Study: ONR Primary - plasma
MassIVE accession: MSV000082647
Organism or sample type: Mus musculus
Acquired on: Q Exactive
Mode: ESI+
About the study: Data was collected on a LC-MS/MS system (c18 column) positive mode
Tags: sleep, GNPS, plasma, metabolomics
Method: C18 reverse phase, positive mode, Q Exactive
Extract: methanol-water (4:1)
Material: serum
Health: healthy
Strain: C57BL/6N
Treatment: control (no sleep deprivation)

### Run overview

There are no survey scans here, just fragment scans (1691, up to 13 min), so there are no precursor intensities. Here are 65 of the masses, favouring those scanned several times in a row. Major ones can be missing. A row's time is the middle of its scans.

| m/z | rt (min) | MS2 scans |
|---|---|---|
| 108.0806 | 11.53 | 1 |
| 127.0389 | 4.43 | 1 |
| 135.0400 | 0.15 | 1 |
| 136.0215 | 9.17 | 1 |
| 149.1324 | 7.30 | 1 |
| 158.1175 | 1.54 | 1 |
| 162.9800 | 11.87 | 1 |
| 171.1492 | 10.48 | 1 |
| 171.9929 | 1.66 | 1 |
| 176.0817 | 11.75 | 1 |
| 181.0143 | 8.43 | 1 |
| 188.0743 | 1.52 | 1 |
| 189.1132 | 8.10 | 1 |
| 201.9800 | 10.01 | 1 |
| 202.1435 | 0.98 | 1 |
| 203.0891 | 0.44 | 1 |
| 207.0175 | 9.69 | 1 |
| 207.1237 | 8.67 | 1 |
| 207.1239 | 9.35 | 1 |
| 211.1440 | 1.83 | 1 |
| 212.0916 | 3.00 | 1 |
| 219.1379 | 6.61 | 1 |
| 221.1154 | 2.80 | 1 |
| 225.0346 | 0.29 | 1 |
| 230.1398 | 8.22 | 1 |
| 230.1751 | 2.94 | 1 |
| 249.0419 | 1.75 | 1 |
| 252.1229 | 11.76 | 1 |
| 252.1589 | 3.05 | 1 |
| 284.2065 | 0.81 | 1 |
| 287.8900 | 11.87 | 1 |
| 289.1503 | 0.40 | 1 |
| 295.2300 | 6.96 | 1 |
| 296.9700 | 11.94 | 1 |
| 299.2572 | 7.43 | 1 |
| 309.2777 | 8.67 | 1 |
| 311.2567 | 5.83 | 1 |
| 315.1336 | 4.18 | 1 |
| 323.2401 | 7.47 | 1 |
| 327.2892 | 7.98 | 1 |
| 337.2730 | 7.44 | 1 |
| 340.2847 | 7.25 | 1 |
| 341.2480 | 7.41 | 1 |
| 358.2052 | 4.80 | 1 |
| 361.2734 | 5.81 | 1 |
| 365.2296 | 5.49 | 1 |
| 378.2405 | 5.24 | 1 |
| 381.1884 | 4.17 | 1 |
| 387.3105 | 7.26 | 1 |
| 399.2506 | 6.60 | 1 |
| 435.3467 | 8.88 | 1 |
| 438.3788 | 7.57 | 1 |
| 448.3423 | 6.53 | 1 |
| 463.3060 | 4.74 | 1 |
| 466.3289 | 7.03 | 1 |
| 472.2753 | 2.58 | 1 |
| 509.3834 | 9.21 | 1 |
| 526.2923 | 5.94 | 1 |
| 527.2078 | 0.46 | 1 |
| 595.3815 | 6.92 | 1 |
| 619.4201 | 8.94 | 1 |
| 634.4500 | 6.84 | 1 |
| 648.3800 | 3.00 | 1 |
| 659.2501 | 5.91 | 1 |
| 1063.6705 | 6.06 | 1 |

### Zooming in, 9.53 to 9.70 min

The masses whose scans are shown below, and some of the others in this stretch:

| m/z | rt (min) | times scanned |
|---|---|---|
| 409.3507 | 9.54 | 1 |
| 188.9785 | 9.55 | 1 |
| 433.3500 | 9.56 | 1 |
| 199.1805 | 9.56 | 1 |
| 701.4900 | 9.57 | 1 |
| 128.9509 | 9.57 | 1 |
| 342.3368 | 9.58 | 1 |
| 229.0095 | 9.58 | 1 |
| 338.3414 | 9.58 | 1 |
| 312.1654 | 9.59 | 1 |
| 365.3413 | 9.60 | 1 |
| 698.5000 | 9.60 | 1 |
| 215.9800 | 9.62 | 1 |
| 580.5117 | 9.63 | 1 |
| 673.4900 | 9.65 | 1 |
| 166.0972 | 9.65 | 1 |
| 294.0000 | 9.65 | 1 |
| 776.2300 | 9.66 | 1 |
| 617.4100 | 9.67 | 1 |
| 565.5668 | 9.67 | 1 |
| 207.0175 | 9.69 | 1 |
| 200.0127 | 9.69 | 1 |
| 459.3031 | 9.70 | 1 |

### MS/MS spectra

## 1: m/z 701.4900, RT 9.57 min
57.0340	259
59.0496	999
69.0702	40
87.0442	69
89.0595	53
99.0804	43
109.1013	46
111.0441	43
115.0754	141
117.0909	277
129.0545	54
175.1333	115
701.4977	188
Ranked ion formulas (unconfirmed): C42H70O6P+, score 0.53. Top candidate: [M+H]+ of C42H69O6P. Assuming C42H70O6P+: assigned product ions: 175.1333 C9H19O3+, 129.0545 C6H9O3+, 117.0909 C6H13O2+, 115.0754 C6H11O2+, 111.0441 C6H7O2+, 109.1013 C8H13+, 99.0804 C6H11O+, 87.0442 C4H7O2+, 69.0702 C5H9+, 59.0496 C3H7O+, 57.0340 C3H5O+.

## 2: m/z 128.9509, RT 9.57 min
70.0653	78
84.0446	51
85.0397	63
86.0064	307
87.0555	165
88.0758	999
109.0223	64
No confident match or formula.

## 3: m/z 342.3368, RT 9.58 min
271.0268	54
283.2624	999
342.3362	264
[M]+ of C21H44NO2; a weak lead is hexadecanoylcholine, CCCCCCCCCCCCCCCC(=O)OCC[N+](C)(C)C or something close to it. A better scan would help confirm this.
Assigned peaks: 342.3362 C21H44NO2+ precursor; 283.2624 C18H35O2+ (loss of C3H9N)

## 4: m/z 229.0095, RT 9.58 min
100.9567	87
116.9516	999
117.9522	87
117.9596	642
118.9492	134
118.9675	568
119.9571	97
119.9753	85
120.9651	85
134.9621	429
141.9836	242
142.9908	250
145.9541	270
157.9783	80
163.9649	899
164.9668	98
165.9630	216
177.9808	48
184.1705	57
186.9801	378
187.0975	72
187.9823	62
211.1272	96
Likely inorganic or metal-containing ion.

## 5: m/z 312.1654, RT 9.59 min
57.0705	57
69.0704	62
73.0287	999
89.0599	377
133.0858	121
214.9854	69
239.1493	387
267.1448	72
Ion C12H26NO8+, likely [M+NH4]+ of C12H22O8; structure open.
Structure candidates for C12H22O8 [M+NH4]+, most likely first: O=COCCOCCOCCOCCOCCOC=O (in silico): 0.16; O=C(O)CCOCCOCCOCCOCCC(=O)O: 0.05; none of these: 0.79
Assigned peaks: 267.1448 C11H23O7+ (loss of CH3NO); 239.1493 C10H23O6+ (loss of C2H3NO2); 133.0858 C6H13O3+ (loss of C6H13NO5); 89.0599 C4H9O2+; 73.0287 C3H5O2+; 69.0704 C5H9+; 57.0705 C4H9+

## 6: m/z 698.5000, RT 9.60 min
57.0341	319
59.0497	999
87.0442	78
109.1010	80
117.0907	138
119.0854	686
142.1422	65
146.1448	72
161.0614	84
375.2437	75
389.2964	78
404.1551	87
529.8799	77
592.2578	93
Low-mass fragments fit 119.0854 C9H11+, 117.0907 C6H13O2+, 109.1010 C8H13+, 87.0442 C4H7O2+, 59.0497 C3H7O+, 57.0341 C3H5O+.

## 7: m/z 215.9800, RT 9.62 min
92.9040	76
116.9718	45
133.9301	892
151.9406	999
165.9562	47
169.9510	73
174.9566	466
Likely inorganic or metal-containing ion.

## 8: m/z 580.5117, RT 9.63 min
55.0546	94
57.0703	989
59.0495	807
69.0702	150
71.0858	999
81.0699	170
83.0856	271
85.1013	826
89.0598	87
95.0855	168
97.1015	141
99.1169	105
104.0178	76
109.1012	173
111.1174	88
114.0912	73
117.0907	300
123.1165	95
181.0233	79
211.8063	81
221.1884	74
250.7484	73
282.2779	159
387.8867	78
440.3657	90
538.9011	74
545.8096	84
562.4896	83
Ion C32H70NO7+, likely [M+NH4]+ of C32H66O7; structure open. A better scan would help confirm this.
Structure candidates for C32H66O7 [M+NH4]+, most likely first: CCCCCCCCCCCCCCCCCCCCOCCOCCOCCOCCOCCOCCO (in silico): 0.13; CCCCCCCCCCOCCOCCOCCOCCOCCOCCOCCCCCCCCCC: 0.03; none of these: 0.84
Assigned peaks: 123.1165 C9H15+; 117.0907 C6H13O2+; 111.1174 C8H15+; 109.1012 C8H13+; 99.1169 C7H15+; 97.1015 C7H13+; 95.0855 C7H11+; 85.1013 C6H13+; 83.0856 C6H11+; 81.0699 C6H9+; 71.0858 C5H11+; 69.0702 C5H9+; 59.0495 C3H7O+; 57.0703 C4H9+; 55.0546 C4H7+

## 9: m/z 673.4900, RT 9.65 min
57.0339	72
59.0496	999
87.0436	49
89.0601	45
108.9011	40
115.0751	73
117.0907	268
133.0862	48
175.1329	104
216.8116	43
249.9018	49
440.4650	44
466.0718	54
Low-mass fragments fit 117.0907 C6H13O2+, 115.0751 C6H11O2+, 59.0496 C3H7O+, 57.0339 C3H5O+. Ranked ion formulas (unconfirmed): C37H69O10+, score 0.26.

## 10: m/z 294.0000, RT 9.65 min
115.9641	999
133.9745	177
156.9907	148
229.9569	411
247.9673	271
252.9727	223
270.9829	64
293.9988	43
Likely inorganic or metal-containing ion.

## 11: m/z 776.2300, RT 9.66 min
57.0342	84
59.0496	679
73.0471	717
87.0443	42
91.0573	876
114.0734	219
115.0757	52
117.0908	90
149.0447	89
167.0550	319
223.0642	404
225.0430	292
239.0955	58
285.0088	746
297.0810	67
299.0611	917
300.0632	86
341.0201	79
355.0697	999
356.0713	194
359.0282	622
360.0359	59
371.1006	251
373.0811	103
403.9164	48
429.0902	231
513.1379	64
Likely siloxane background ion.

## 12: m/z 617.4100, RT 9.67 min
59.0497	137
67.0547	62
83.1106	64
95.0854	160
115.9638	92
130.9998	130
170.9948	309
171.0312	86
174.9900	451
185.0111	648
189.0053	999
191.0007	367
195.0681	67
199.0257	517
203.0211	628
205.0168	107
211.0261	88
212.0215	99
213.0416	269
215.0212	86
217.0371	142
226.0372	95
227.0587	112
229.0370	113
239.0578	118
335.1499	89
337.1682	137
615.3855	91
Low-mass fragments fit 95.0854 C7H11+, 67.0547 C5H7+, 59.0497 C3H7O+.

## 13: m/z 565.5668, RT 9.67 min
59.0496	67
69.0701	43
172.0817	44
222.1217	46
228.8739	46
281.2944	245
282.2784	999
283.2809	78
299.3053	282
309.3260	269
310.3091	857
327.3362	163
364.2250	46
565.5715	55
[M+H]+ of C36H72N2O2; probably N-[2-(hexadecanoylamino)ethyl]octadecanamide, CCCCCCCCCCCCCCCCCC(=O)NCCNC(=O)CCCCCCCCCCCCCCC or a near isomer.
Assigned peaks: 565.5715 C36H73N2O2+ precursor; 327.3362 C20H43N2O+; 309.3260 C20H41N2+; 299.3053 C18H39N2O+; 282.2784 C18H36NO+; 281.2944 C18H37N2+; 69.0701 C5H9+; 59.0496 C3H7O+

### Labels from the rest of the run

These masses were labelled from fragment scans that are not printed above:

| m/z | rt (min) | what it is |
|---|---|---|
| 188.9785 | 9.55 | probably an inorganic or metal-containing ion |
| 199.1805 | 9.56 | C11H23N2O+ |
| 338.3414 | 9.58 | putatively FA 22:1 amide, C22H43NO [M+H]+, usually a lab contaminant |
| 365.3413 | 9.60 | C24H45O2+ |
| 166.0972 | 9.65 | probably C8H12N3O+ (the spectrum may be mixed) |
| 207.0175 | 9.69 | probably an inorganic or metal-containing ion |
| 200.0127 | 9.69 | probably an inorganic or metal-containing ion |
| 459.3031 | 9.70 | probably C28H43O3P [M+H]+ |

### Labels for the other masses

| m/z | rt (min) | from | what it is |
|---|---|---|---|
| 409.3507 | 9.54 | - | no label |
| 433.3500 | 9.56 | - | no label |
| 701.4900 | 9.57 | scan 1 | no label |
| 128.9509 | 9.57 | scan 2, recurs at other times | no label (perhaps background, or a peak's tail) |
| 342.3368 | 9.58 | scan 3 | tentatively hexadecanoylcholine or an isomer, C21H44NO2 [M]+ |
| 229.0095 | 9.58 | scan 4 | probably an inorganic or metal-containing ion |
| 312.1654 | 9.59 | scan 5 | probably C12H22O8 [M+NH4]+ |
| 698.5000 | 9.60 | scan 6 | no label |
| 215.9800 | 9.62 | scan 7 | probably an inorganic or metal-containing ion |
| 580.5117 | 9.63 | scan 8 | probably C32H66O7 [M+NH4]+ |
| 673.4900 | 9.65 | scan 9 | no label |
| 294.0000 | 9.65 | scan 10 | probably an inorganic or metal-containing ion |
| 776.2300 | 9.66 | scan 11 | probably a siloxane background ion |
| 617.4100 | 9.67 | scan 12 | no label |
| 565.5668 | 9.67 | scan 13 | likely N-[2-(hexadecanoylamino)ethyl]octadecanamide or an isomer, C36H72N2O2 [M+H]+, usually a lab contaminant |